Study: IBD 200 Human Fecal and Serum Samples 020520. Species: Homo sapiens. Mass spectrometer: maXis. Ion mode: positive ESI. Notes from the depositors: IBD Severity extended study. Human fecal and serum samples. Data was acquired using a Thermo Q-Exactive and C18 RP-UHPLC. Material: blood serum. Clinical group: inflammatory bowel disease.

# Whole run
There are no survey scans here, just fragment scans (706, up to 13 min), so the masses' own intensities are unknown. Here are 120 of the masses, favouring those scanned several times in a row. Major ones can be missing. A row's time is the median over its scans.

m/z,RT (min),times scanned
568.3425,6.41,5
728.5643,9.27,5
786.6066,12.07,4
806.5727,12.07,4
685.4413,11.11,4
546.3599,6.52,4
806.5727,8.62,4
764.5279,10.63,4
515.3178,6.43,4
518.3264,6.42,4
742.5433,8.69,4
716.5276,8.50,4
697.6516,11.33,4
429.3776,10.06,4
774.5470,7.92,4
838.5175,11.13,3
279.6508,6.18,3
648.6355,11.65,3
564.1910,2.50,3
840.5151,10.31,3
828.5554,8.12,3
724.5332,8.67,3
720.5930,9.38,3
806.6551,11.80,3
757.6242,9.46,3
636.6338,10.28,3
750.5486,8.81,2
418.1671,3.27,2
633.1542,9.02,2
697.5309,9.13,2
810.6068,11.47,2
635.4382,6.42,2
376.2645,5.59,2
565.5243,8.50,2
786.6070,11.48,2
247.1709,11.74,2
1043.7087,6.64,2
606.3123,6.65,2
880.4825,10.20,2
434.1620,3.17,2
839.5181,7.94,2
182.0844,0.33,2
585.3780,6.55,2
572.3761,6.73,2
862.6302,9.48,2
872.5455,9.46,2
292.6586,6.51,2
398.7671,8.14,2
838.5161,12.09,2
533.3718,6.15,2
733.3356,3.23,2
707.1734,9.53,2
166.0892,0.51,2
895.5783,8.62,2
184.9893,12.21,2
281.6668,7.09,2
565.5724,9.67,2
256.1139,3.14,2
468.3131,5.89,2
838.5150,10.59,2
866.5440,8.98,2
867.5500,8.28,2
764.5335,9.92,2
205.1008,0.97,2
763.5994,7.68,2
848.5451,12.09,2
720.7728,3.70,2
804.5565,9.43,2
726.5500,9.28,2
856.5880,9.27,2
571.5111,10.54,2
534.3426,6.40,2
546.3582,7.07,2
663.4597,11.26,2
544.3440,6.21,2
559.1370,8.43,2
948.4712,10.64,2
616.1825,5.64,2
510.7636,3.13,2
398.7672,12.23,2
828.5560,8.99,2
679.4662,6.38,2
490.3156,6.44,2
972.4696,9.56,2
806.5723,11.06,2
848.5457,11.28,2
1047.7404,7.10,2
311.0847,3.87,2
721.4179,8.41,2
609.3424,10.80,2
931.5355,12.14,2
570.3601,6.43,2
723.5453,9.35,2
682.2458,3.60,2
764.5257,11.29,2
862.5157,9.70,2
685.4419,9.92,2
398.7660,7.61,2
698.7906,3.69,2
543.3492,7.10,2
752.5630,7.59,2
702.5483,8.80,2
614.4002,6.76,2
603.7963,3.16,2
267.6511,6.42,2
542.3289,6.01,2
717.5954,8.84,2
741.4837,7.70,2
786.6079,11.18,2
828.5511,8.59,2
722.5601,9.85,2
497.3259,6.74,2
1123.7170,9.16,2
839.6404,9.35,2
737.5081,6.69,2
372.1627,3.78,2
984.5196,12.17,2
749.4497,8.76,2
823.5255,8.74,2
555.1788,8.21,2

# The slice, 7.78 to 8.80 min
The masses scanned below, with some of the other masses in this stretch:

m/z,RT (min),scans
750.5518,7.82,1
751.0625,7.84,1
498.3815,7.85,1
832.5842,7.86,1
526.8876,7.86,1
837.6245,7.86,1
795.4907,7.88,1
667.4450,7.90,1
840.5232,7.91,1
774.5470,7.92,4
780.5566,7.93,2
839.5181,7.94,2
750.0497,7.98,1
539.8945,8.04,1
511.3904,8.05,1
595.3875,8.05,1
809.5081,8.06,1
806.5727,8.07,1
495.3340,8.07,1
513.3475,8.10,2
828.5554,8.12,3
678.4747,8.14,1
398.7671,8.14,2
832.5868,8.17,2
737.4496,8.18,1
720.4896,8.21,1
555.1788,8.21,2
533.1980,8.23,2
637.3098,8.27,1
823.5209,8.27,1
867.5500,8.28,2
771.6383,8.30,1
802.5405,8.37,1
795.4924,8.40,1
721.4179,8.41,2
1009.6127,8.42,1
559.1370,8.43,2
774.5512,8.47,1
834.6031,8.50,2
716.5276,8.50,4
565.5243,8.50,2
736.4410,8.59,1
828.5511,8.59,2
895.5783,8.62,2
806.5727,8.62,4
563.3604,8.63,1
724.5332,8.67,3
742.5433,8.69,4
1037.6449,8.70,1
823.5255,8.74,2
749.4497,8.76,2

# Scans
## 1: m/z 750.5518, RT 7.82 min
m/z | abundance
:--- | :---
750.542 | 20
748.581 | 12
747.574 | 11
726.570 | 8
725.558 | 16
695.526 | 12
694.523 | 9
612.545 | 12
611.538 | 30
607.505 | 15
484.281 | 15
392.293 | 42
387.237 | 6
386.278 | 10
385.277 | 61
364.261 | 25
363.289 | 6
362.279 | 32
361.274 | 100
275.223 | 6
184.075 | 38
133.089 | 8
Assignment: C43H77NO7P+; most likely C43H76NO7P as [M+H]+. No structure assigned. Likely class: Glycerophospholipids.
Fragment ions: m/z 695.526 C40H74NO6P+• | m/z 611.538 C41H71O3+ | m/z 484.281 C25H43NO6P+ | m/z 385.277 C28H35N+• | m/z 364.261 C18H39NO4P+ | m/z 363.289 C23H39O3+ | m/z 361.274 C23H37O3+ | m/z 275.223 C15H31O4+ | m/z 184.075 C12H10NO+

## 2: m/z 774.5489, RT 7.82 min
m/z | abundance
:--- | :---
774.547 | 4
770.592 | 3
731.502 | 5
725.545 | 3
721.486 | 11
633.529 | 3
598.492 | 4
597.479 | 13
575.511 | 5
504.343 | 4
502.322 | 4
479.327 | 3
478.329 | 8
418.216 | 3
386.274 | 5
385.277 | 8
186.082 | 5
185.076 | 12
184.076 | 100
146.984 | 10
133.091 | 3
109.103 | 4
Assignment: The ion is C45H77NO7P+. Likely class: Glycerophospholipids.
Fragment ions: m/z 774.547 C45H77NO7P+ precursor | m/z 731.502 C43H72O7P+ (C2H5N lost) | m/z 598.492 C35H69NO4P+ | m/z 504.343 C26H51NO6P+ | m/z 184.076 C12H10NO+ | m/z 146.984 C4H4O4P+

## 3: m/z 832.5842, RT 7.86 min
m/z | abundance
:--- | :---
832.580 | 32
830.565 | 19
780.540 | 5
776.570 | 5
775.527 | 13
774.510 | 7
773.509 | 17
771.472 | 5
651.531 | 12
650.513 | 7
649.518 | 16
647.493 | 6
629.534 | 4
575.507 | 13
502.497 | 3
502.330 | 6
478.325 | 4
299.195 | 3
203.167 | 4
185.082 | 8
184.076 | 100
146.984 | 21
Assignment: Ion formula probably C46H84NNaO8P+. Likely class: Glycerophospholipids. A better scan would help confirm this.
Fragment ions: m/z 832.580 C46H84NNaO8P+ precursor | m/z 773.509 C43H75NaO8P+ (C3H9N lost) | m/z 502.330 C26H49NO6P+ | m/z 184.076 C12H10NO+ | m/z 146.984 C4H4O4P+

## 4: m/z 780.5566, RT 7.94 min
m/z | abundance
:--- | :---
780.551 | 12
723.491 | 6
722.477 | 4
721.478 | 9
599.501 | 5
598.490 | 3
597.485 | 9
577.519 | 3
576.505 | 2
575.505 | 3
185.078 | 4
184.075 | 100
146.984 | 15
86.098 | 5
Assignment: Ion formula probably C42H80NNaO8P+. Likely class: Glycerophospholipids.
Fragment ions: m/z 780.551 C42H80NNaO8P+ precursor | m/z 723.491 C39H73NaO8P+ (C3H7N lost) | m/z 721.478 C39H71NaO8P+ (C3H9N lost) | m/z 184.075 C12H10NO+ | m/z 146.984 C4H4O4P+

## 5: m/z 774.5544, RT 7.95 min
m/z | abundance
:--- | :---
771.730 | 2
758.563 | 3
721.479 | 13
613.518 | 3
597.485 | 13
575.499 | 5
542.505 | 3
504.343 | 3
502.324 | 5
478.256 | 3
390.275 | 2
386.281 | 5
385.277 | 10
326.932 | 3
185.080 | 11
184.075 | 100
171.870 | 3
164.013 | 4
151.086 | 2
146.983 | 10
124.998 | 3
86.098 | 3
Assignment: The ion is C45H77NO7P+. Likely class: Glycerophospholipids.
Fragment ions: m/z 385.277 C28H35N+• | m/z 184.075 C12H10NO+ | m/z 146.983 C4H4O4P+

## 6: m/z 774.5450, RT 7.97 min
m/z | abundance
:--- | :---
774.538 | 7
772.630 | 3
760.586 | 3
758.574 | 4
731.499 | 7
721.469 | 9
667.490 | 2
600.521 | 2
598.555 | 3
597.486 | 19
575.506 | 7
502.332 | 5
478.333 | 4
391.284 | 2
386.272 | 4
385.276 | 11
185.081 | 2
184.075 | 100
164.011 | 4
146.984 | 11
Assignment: The ion is C45H77NO7P+.
Fragment ions: m/z 774.538 C45H77NO7P+ precursor | m/z 731.499 C43H72O7P+ (C2H5N lost) | m/z 184.075 C12H10NO+ | m/z 164.011 C4H7NO4P+ | m/z 146.984 C4H4O4P+

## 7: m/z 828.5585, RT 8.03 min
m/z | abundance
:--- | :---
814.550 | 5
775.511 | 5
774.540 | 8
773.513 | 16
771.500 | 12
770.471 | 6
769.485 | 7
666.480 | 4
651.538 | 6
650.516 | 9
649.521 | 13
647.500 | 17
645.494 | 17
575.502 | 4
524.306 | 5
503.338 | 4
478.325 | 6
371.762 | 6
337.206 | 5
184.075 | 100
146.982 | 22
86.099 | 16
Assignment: Ion formula probably C46H80NNaO8P+. Likely class: Glycerophospholipids. A better scan would help confirm this.
Fragment ions: m/z 770.471 C42H70NNaO8P+ (C4H10 lost) | m/z 650.516 C42H68NO4+ | m/z 649.521 C43H69O4+ | m/z 478.325 C22H50NNaO6P+ | m/z 184.075 C12H10NO+ | m/z 146.982 C2H5NaO4P+

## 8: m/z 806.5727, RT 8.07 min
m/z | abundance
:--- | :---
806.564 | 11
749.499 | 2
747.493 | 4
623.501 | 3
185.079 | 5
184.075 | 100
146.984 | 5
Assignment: C46H81NO8P+; most likely C46H80NO8P as [M+H]+. No structure assigned. Likely class: Glycerophospholipids.
Fragment ions: m/z 806.564 C46H81NO8P+ precursor | m/z 184.075 C12H10NO+ | m/z 146.984 C4H4O4P+

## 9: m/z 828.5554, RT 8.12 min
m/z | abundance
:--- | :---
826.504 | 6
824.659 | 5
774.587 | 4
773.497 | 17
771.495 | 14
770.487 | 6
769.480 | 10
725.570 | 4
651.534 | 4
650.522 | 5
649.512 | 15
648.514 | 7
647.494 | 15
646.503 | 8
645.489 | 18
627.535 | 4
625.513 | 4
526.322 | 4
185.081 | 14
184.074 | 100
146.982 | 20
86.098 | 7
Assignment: Elutes with scan 8, and the two masses fit one molecule, C46H80NO8P, as [M+H]+ there and [M+Na]+ here. The ion is then C46H80NNaO8P+.
Fragment ions: m/z 773.497 C42H73NNaO8P+• | m/z 771.495 C43H73NaO8P+ (C3H7N lost) | m/z 769.480 C43H71NaO8P+ (C3H9N lost) | m/z 650.522 C37H74NNaO4P+ | m/z 645.489 C43H65O4+ | m/z 185.081 C9H13O4+ | m/z 184.074 C5H15NO4P+ | m/z 146.982 C2H5NaO4P+

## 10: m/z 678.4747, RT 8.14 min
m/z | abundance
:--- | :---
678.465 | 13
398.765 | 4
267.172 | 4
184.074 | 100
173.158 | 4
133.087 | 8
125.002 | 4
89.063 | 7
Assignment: Ion formula probably C35H69NO9P+. A better scan would help confirm this.

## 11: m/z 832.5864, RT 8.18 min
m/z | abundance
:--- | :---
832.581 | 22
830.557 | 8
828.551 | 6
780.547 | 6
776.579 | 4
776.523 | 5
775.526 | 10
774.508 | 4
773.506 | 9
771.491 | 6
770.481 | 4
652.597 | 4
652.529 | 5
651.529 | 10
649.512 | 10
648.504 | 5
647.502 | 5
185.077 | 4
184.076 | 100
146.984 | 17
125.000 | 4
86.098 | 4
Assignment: C48H83NO8P+; most likely C48H82NO8P as [M+H]+. No structure assigned.
Fragment ions: m/z 832.581 C48H83NO8P+ precursor | m/z 776.523 C44H75NO8P+ (C4H8 lost) | m/z 775.526 C45H76O8P+ (C3H7N lost) | m/z 184.076 C12H10NO+ | m/z 146.984 C4H4O4P+ | m/z 125.000 C2H6O4P+

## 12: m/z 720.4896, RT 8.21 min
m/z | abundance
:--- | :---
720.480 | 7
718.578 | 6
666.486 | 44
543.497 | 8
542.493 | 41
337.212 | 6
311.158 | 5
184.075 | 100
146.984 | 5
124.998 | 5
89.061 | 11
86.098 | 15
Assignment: Probably PS 31:1, C37H70NO10P, as [M+H]+.
Fragment ions: m/z 720.480 C37H71NO10P+ precursor | m/z 542.493 C36H64NO2+ | m/z 337.212 C16H34O5P+ | m/z 184.075 C12H10NO+ | m/z 146.984 C4H4O4P+

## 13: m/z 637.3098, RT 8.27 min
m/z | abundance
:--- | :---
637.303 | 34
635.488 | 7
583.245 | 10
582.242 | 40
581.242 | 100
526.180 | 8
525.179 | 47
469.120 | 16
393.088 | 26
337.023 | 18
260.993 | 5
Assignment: Ion formula probably C33H51O8P2+.
Fragment ions: m/z 637.303 C33H51O8P2+ precursor | m/z 581.242 C29H43O8P2+ (C4H8 lost) | m/z 525.179 C25H35O8P2+ | m/z 469.120 C21H27O8P2+ | m/z 393.088 C15H23O8P2+ | m/z 337.023 C11H15O8P2+
Ranked candidates for C33H50O8P2 [M+H]+: CC(C)(C)c1ccc(OP2(=O)OCC3(CO2)COP(=O)(Oc2ccc(C(C)(C)C)cc2C(C)(C)C)OC3)c(C(C)(C)C)c1, p=0.47 | something else, p=0.53

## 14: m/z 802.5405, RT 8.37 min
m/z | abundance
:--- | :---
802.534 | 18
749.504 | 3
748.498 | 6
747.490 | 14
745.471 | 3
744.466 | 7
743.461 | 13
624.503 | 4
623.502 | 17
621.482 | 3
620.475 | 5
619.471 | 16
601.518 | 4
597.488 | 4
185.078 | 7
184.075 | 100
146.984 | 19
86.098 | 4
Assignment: The ion is C44H78NNaO8P+. Likely class: Glycerophospholipids.
Fragment ions: m/z 802.534 C44H78NNaO8P+ precursor | m/z 747.490 C41H73NaO8P+ (C3H5N lost) | m/z 743.461 C41H69NaO8P+ (C3H9N lost) | m/z 184.075 C12H10NO+ | m/z 146.984 C4H4O4P+

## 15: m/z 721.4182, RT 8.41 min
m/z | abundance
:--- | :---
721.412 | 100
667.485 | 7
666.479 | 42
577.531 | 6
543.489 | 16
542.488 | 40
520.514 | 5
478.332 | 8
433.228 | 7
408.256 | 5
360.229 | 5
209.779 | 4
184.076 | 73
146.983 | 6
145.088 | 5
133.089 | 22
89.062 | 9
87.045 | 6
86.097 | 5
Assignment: Fragments with one fitting formula: 87.045 C4H7O2+, 86.097 C5H12N+. Formula: undetermined. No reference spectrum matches.

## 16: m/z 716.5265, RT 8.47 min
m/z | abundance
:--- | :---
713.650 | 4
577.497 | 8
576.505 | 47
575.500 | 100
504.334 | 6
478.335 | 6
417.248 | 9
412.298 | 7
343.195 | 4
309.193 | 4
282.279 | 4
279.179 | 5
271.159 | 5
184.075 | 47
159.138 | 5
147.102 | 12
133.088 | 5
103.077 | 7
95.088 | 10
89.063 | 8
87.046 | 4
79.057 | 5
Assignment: The ion is C39H75NO8P+.
Fragment ions: m/z 577.497 C33H70O5P+ | m/z 575.500 C37H67O4+ | m/z 412.298 C23H43NO3P+ | m/z 282.279 C18H36NO+ | m/z 184.075 C12H10NO+ | m/z 159.138 C9H19O2+ | m/z 147.102 C7H15O3+

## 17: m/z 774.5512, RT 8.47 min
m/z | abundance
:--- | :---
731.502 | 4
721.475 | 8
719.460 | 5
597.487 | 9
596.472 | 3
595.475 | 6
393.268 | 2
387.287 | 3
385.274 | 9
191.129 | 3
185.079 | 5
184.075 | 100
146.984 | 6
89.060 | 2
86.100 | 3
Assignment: Ion formula probably C45H77NO7P+.
Fragment ions: m/z 385.274 C25H37O3+ | m/z 184.075 C12H10NO+ | m/z 146.984 C4H4O4P+

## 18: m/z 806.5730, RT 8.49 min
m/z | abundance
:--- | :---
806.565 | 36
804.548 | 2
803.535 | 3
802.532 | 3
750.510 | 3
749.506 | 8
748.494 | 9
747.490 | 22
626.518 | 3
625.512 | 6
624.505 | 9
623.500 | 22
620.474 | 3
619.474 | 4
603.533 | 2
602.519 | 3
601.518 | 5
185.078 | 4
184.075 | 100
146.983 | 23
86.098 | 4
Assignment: C46H81NO8P+; most likely C46H80NO8P as [M+H]+. No structure assigned. Likely class: Glycerophospholipids.
Fragment ions: m/z 806.565 C46H81NO8P+ precursor | m/z 601.518 C39H69O4+ | m/z 184.075 C12H10NO+ | m/z 146.983 C4H4O4P+

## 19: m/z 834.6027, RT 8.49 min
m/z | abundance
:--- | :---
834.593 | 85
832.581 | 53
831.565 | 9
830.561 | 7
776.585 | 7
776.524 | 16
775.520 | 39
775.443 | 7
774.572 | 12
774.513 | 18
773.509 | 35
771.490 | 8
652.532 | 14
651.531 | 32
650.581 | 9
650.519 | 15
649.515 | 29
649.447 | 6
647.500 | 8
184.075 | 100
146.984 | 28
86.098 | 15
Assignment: Losses from the precursor: C3H9N to 775.520, C2H4O2 to 774.572. Formula: undetermined. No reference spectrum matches.

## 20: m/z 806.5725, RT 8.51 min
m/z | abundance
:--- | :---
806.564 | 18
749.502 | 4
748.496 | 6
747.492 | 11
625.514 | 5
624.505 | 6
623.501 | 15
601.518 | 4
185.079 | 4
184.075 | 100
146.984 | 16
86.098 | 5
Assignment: C46H81NO8P+; most likely C46H80NO8P as [M+H]+. No structure assigned.
Fragment ions: m/z 806.564 C46H81NO8P+ precursor | m/z 747.492 C43H72O8P+ (C3H9N lost) | m/z 625.514 C34H74O7P+ | m/z 184.075 C12H10NO+ | m/z 146.984 C4H4O4P+

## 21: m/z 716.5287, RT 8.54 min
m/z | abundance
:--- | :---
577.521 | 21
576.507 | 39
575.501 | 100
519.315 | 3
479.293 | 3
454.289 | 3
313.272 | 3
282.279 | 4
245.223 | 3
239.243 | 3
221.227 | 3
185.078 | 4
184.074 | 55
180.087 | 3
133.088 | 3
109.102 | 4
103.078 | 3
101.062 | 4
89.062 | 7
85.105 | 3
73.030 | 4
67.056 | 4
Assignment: The ion is C39H75NO8P+.
Fragment ions: m/z 577.521 C37H69O4+ | m/z 575.501 C37H67O4+ | m/z 282.279 C18H36NO+ | m/z 184.074 C5H15NO4P+

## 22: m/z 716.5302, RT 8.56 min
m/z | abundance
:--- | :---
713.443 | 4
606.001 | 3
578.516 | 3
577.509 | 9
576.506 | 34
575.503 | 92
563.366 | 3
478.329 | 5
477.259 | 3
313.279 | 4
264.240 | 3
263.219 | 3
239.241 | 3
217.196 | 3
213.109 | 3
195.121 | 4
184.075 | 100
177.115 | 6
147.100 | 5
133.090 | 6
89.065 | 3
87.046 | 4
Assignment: The ion is C39H75NO8P+. Likely class: Glycerophospholipids.
Fragment ions: m/z 575.503 C37H67O4+ | m/z 478.329 C24H49NO6P+ | m/z 184.075 C12H10NO+

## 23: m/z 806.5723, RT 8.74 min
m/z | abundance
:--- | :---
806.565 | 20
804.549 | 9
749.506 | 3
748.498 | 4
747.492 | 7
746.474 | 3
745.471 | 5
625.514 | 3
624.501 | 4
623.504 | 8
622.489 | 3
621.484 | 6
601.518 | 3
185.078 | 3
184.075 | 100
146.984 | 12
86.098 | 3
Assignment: C46H81NO8P+; most likely C46H80NO8P as [M+H]+. No structure assigned. Likely class: Glycerophospholipids.
Fragment ions: m/z 806.565 C46H81NO8P+ precursor | m/z 747.492 C43H72O8P+ (C3H9N lost) | m/z 184.075 C12H10NO+ | m/z 146.984 C4H4O4P+

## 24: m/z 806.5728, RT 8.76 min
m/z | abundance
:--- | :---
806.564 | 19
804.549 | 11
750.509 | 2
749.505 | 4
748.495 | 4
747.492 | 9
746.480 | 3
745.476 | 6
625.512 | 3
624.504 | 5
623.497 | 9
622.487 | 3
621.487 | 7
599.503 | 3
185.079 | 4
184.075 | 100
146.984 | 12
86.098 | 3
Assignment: The ion is C46H81NO8P+. Likely class: Glycerophospholipids.
Fragment ions: m/z 806.564 C46H81NO8P+ precursor | m/z 747.492 C43H72O8P+ (C3H9N lost) | m/z 184.075 C12H10NO+ | m/z 146.984 C4H4O4P+

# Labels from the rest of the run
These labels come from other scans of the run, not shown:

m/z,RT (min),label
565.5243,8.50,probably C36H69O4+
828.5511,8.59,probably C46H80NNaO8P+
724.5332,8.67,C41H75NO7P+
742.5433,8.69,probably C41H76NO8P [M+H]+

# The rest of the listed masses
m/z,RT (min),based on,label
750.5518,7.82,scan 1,probably C43H76NO7P [M+H]+
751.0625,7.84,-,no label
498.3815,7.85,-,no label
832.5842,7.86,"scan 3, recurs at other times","tentatively C46H84NNaO8P+ (perhaps background, or a peak's tail)"
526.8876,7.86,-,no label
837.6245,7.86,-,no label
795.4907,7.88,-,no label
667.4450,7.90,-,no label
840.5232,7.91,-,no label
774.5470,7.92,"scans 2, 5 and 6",C45H77NO7P+
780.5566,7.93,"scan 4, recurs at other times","tentatively C42H80NNaO8P+ (perhaps background, or a peak's tail)"
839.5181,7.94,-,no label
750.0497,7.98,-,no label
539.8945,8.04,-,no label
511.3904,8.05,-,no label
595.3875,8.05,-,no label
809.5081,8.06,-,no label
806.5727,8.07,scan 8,probably C46H80NO8P [M+H]+
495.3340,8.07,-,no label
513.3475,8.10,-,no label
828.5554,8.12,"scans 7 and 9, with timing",probably [M+Na]+ of the molecule that gives 806.5727 (C46H80NO8P)
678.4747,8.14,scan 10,tentatively C35H69NO9P+
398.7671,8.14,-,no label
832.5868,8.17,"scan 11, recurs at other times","probably C48H82NO8P [M+H]+ (perhaps background, or a peak's tail)"
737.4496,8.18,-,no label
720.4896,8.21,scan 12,"likely PS 31:1, C37H70NO10P [M+H]+"
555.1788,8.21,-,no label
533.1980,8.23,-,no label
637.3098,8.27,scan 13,tentatively C33H51O8P2+
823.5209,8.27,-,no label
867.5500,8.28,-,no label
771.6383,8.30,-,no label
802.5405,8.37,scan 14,C44H78NNaO8P+
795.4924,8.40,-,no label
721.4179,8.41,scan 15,no label
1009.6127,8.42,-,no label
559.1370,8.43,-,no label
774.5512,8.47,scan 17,tentatively C45H77NO7P+
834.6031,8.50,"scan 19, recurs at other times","no label (perhaps background, or a peak's tail)"
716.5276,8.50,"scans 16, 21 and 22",C39H75NO8P+
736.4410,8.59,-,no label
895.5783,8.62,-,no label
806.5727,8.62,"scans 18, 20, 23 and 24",probably C46H80NO8P [M+H]+
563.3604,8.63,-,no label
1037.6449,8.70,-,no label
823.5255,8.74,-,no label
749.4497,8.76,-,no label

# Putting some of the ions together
- At 8.07 min, 2 masses probably come from one molecule, C46H80NO8P: 806.5727 [M+H]+ and 828.5554 [M+Na]+.